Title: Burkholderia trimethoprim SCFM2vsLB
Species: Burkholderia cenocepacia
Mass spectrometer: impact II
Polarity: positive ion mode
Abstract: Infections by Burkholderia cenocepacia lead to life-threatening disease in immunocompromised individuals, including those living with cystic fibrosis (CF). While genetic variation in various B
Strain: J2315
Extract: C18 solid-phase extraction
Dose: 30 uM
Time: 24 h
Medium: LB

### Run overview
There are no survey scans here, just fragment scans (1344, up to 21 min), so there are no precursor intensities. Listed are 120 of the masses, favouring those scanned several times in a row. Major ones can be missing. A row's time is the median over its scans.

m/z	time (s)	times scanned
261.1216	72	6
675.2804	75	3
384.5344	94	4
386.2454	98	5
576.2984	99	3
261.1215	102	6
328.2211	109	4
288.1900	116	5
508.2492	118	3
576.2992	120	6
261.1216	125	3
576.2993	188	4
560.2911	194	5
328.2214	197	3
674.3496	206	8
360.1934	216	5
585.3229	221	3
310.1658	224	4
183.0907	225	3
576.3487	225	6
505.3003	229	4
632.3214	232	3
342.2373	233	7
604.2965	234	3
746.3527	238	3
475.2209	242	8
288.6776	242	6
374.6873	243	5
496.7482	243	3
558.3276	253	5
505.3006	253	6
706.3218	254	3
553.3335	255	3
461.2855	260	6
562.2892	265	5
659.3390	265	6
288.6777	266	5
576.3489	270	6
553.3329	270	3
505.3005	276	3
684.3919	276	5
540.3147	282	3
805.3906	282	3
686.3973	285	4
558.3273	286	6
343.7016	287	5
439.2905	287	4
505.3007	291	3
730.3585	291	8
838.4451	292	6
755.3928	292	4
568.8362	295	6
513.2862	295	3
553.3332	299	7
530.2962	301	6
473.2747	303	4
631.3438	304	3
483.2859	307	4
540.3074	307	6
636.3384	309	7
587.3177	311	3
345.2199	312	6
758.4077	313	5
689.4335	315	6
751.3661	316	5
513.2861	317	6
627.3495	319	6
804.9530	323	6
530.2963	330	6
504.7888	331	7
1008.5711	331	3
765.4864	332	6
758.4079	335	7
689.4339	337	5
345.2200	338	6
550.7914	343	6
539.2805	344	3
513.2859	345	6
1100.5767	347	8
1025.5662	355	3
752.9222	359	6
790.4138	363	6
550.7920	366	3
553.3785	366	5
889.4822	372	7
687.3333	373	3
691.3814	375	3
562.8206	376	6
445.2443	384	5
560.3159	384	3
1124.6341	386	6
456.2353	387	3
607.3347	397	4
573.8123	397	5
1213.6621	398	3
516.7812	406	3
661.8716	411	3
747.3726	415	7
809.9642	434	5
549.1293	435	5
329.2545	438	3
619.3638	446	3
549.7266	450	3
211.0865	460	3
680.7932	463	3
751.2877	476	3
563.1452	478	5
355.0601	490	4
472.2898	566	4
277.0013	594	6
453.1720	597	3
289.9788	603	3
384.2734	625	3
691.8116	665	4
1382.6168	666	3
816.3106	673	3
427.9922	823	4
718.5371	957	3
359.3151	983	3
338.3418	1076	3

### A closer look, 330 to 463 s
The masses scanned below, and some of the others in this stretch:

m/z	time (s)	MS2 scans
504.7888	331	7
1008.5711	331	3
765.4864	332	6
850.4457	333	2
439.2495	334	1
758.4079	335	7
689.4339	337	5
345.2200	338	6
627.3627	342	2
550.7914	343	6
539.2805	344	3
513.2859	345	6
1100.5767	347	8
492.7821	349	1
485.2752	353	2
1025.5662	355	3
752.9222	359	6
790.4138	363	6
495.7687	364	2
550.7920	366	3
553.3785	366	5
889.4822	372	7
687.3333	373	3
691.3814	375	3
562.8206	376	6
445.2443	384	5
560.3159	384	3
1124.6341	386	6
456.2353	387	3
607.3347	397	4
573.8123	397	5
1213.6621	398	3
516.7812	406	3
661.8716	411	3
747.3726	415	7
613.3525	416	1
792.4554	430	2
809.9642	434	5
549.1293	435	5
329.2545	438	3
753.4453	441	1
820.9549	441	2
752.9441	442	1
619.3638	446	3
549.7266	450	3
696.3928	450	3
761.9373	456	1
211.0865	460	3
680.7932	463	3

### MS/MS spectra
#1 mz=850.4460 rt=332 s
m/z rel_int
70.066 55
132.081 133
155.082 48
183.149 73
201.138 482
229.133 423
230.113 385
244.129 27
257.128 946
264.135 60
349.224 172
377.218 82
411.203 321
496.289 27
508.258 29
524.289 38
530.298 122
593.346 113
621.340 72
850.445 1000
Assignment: Ion formula probably C42H60N9O10+.
Peak assignments:
m/z 70.066 C4H8N+
m/z 132.081 C9H10N+
m/z 155.082 C7H11N2O2+
m/z 183.149 C10H19N2O+
m/z 201.138 C13H17N2+
m/z 229.133 C14H17N2O+
m/z 850.445 C42H60N9O10+ (precursor)

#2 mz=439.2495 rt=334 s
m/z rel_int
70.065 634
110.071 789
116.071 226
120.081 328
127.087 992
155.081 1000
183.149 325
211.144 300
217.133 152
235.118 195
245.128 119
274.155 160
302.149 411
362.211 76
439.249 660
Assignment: Fragments with one fitting formula: 116.071 C5H10NO2+, 70.065 C4H8N+. Commonly read as 70.065 (proline immonium), though other structures fit.

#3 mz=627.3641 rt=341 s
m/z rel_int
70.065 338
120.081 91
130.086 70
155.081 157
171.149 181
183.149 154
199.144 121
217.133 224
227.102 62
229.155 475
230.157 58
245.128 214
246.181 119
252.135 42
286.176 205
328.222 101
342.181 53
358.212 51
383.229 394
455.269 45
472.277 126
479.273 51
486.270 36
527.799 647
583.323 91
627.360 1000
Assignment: Fragments with one fitting formula: 120.081 C8H10N+, 70.065 C4H8N+. Commonly read as 70.065 (proline immonium), though other structures fit.

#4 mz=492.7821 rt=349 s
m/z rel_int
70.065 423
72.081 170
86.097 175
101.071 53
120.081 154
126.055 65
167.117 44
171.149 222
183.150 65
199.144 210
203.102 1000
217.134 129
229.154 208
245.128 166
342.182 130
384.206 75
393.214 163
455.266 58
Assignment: Fragments with one fitting formula: 101.071 C4H9N2O+, 86.097 C5H12N+, 72.081 C4H10N+, 70.065 C4H8N+. Commonly read as 86.097 (leucine or isoleucine immonium), 70.065 (proline immonium), though other structures fit.

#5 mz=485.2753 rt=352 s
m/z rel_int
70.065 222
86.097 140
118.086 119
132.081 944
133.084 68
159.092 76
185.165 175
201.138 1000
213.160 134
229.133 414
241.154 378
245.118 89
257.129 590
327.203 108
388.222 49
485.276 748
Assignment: Likely formula C26H36N4O5 ([M+H]+, ion C26H37N4O5+). Likely class: Carboxylic acids and derivatives.
Peak assignments:
m/z 70.065 C4H8N+
m/z 86.097 C5H12N+
m/z 118.086 C5H12NO2+
m/z 132.081 C9H10N+
m/z 159.092 C10H11N2+
m/z 185.165 C10H21N2O+
m/z 201.138 C13H17N2+
m/z 213.160 C11H21N2O2+
m/z 229.133 C14H17N2O+
m/z 241.154 C12H21N2O3+
m/z 245.118 C15H17O3+
m/z 257.129 C15H17N2O2+
m/z 388.222 C21H30N3O4+ loss of C5H7NO
m/z 485.276 C26H37N4O5+ (precursor)

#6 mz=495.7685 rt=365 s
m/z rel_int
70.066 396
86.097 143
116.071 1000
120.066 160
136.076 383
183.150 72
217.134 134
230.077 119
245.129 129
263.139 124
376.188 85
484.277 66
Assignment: Fragments with one fitting formula: 116.071 C5H10NO2+, 86.097 C5H12N+, 70.066 C4H8N+. Commonly read as 70.066 (proline immonium), though other structures fit.

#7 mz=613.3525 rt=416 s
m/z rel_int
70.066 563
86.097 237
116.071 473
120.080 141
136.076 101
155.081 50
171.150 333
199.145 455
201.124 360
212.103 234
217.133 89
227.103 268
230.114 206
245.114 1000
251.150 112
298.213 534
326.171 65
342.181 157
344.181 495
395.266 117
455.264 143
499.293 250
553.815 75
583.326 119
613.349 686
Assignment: Ion formula probably C28H49N6O9+. The call may need more than this one scan.
Peak assignments:
m/z 70.066 C4H8N+
m/z 86.097 C5H12N+
m/z 116.071 C5H10NO2+
m/z 120.080 C8H10N+
m/z 136.076 C8H10NO+
m/z 155.081 C7H11N2O2+
m/z 171.150 C9H19N2O+
m/z 199.145 C10H19N2O2+
m/z 201.124 C9H17N2O3+
m/z 212.103 C9H14N3O3+
m/z 217.133 C13H17N2O+
m/z 230.114 C9H16N3O4+
m/z 613.349 C28H49N6O9+ (precursor)

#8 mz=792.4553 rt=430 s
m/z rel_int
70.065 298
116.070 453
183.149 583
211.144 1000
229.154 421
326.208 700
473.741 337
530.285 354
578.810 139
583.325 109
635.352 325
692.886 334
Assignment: Fragments with one fitting formula: 116.070 C5H10NO2+, 70.065 C4H8N+. Commonly read as 70.065 (proline immonium), though other structures fit.

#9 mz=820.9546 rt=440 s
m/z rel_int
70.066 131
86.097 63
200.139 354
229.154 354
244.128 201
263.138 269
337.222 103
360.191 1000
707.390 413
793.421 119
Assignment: Fragments with one fitting formula: 86.097 C5H12N+, 70.066 C4H8N+.

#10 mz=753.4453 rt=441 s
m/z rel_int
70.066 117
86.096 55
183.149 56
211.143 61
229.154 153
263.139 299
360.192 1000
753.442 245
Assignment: Fragments with one fitting formula: 86.096 C5H12N+, 70.066 C4H8N+.

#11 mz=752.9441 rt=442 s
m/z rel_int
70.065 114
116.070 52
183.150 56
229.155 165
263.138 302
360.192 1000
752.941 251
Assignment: Fragments with one fitting formula: 116.070 C5H10NO2+, 70.065 C4H8N+.

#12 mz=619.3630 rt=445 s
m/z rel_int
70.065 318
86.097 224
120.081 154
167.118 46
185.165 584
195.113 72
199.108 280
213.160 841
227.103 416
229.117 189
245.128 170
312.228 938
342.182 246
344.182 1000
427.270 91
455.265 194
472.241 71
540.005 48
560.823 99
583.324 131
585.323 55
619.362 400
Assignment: Fragments with one fitting formula: 86.097 C5H12N+, 70.065 C4H8N+. Commonly read as 86.097 (leucine or isoleucine immonium), 70.065 (proline immonium), though other structures fit.

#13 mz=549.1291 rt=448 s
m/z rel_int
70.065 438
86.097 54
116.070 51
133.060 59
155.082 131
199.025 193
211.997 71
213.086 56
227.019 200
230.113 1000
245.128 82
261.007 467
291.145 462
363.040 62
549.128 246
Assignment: Fragments with one fitting formula: 116.070 C5H10NO2+, 86.097 C5H12N+, 70.065 C4H8N+. Commonly read as 70.065 (proline immonium), though other structures fit.

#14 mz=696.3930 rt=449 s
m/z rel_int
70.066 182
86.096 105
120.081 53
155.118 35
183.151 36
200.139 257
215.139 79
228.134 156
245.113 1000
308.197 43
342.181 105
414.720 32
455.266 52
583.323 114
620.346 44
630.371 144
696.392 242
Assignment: Fragments with one fitting formula: 86.096 C5H12N+, 70.066 C4H8N+. Commonly read as 70.066 (proline immonium), though other structures fit.

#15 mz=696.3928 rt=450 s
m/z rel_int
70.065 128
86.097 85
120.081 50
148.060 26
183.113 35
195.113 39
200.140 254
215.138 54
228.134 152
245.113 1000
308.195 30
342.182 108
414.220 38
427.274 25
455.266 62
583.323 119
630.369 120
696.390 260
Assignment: Fragments with one fitting formula: 86.097 C5H12N+, 70.065 C4H8N+.

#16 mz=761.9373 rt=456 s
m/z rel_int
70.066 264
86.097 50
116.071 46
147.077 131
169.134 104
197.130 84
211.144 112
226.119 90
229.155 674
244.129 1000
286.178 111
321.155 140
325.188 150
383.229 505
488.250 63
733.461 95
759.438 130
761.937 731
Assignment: Fragments with one fitting formula: 86.097 C5H12N+, 70.066 C4H8N+. Commonly read as 70.066 (proline immonium), though other structures fit.

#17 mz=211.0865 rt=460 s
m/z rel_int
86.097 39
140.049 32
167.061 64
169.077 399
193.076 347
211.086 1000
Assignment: Tentatively 1-acetyl beta carboline, CC(=O)c1nccc2c1[nH]c1ccccc12 (C13H10N2O, [M+H]+).
Candidates for C13H10N2O [M+H]+, with the chance of each:
1-acetyl beta carboline, CC(=O)c1nccc2c1[nH]c1ccccc12 0.57
1-(9H-pyrido[3,4-b]indol-3-yl)ethanone, CC(=O)c1cc2c(cn1)[nH]c1ccccc12 0.04
not listed 0.39
Peak assignments:
m/z 140.049 C10H6N+ loss of C3H5NO
m/z 167.061 C11H7N2+ loss of C2H4O
m/z 169.077 C11H9N2+ loss of C2H2O
m/z 193.076 C13H9N2+ loss of H2O
m/z 211.086 C13H11N2O+ (precursor)

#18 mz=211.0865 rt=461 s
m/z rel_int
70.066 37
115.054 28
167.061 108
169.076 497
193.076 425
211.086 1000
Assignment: Tentatively 1-acetyl beta carboline, CC(=O)c1nccc2c1[nH]c1ccccc12 (C13H10N2O, [M+H]+).
Candidates for C13H10N2O [M+H]+, with the chance of each:
1-acetyl beta carboline, CC(=O)c1nccc2c1[nH]c1ccccc12 0.57
1-(9H-pyrido[3,4-b]indol-3-yl)ethanone, CC(=O)c1cc2c(cn1)[nH]c1ccccc12 0.04
not listed 0.39
Peak assignments:
m/z 115.054 C9H7+ loss of C4H4N2O
m/z 167.061 C11H7N2+ loss of C2H4O
m/z 169.076 C11H9N2+ loss of C2H2O
m/z 193.076 C13H9N2+ loss of H2O
m/z 211.086 C13H11N2O+ (precursor)

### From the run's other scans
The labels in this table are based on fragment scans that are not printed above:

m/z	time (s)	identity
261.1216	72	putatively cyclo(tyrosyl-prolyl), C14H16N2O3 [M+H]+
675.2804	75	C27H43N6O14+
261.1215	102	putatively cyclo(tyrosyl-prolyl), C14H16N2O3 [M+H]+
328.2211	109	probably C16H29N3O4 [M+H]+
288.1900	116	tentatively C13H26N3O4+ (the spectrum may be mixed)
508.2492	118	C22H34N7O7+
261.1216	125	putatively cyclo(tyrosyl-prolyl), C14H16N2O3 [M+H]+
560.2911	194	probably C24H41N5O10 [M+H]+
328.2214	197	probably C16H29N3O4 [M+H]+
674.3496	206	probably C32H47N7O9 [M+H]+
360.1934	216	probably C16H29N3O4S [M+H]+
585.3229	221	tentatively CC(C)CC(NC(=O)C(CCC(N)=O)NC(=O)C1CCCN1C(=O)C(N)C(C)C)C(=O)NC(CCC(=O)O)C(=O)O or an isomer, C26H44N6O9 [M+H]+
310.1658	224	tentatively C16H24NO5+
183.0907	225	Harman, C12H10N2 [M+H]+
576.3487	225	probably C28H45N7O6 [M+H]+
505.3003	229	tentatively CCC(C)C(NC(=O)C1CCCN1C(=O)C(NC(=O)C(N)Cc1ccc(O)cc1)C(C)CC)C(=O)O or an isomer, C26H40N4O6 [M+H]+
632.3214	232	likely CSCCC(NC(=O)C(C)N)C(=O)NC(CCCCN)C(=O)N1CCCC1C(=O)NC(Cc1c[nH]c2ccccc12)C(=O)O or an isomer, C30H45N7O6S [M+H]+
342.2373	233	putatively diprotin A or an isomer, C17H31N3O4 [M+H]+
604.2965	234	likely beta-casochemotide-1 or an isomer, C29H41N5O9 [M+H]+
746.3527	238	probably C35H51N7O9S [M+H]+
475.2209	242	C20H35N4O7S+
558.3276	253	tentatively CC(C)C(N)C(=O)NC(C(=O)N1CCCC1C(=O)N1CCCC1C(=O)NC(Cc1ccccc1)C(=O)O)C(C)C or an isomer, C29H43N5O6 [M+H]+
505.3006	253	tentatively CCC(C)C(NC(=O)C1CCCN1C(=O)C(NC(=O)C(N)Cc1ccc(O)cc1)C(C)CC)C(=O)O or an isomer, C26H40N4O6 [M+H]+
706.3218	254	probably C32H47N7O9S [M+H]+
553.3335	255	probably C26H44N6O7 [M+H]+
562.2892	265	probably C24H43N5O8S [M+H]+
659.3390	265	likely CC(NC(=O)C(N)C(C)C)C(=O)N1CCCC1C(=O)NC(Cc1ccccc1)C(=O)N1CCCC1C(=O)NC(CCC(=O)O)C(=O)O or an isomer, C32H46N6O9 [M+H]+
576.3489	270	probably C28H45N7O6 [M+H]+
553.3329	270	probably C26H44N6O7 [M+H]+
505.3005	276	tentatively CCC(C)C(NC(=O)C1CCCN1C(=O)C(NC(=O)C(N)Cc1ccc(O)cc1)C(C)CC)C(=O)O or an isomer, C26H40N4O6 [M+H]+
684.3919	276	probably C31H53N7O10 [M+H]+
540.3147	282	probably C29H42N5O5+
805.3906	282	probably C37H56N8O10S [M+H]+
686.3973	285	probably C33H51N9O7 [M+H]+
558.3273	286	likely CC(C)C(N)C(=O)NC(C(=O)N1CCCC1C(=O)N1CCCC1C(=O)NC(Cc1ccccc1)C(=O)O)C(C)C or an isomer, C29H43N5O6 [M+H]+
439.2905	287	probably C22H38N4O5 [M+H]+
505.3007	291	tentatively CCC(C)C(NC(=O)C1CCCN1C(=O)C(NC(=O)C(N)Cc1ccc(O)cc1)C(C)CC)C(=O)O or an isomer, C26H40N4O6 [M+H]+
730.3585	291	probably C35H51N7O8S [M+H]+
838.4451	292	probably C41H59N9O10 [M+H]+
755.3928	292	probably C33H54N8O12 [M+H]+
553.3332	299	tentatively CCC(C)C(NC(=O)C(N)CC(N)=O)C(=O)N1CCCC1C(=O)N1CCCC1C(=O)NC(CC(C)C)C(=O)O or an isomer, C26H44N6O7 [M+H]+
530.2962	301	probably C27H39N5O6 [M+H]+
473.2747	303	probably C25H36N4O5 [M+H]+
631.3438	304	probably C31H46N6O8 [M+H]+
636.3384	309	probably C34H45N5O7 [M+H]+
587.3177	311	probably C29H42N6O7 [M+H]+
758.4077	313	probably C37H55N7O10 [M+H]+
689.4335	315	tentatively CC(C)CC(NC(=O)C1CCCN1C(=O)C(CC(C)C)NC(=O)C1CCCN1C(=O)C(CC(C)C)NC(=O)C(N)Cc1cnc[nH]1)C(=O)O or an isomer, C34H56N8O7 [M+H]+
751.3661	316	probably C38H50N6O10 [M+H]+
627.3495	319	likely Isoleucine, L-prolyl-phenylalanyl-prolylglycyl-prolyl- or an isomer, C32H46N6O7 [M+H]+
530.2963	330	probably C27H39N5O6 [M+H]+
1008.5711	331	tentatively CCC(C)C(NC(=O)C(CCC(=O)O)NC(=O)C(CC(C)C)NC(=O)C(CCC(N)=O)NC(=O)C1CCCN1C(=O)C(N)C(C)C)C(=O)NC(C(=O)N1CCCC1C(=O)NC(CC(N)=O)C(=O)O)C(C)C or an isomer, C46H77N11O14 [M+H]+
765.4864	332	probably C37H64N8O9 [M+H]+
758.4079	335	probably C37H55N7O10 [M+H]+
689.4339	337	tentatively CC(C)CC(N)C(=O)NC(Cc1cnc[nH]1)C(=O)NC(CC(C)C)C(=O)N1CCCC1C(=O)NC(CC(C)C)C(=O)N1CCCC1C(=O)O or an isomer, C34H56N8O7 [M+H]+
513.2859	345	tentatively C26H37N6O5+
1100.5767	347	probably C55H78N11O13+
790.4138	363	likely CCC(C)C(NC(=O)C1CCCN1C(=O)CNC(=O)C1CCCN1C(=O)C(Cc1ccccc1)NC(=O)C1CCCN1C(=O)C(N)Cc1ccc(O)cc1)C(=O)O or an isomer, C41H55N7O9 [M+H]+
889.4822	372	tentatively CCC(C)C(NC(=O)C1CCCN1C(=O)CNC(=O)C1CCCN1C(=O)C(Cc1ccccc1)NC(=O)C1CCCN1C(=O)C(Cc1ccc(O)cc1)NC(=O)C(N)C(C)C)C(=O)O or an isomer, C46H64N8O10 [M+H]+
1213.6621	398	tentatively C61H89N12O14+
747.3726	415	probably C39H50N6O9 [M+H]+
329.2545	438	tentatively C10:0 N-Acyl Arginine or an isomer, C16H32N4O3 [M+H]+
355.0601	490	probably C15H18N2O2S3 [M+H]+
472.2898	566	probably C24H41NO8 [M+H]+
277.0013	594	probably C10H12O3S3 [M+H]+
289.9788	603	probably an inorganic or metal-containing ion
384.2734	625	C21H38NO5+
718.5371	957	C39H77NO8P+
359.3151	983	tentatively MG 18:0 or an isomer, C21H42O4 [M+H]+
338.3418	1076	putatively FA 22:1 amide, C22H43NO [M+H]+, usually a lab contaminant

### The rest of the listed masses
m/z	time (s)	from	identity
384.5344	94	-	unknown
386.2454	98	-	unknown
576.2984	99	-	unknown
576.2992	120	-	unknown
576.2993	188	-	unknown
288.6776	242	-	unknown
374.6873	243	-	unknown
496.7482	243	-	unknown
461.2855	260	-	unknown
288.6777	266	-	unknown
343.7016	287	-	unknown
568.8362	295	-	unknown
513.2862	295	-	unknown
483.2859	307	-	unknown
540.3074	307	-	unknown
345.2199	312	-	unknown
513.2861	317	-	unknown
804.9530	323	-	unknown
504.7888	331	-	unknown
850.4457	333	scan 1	tentatively C42H60N9O10+
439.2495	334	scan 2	unknown
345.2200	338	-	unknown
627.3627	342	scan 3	unknown
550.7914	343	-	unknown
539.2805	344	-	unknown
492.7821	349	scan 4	unknown
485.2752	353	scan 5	probably C26H36N4O5 [M+H]+
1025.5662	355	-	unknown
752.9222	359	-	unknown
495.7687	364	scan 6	unknown
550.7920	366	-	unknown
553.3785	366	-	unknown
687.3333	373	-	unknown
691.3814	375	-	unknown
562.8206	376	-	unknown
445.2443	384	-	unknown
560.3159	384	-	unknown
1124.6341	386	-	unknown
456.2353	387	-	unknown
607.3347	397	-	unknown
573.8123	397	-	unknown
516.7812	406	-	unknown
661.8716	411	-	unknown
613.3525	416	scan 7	tentatively C28H49N6O9+
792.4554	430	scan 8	unknown
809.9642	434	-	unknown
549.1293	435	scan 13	unknown
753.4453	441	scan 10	unknown
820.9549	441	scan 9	unknown
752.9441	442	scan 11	unknown
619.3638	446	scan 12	unknown
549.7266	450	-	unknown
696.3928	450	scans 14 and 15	unknown
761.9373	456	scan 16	unknown
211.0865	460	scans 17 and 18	tentatively 1-acetyl beta carboline, C13H10N2O [M+H]+
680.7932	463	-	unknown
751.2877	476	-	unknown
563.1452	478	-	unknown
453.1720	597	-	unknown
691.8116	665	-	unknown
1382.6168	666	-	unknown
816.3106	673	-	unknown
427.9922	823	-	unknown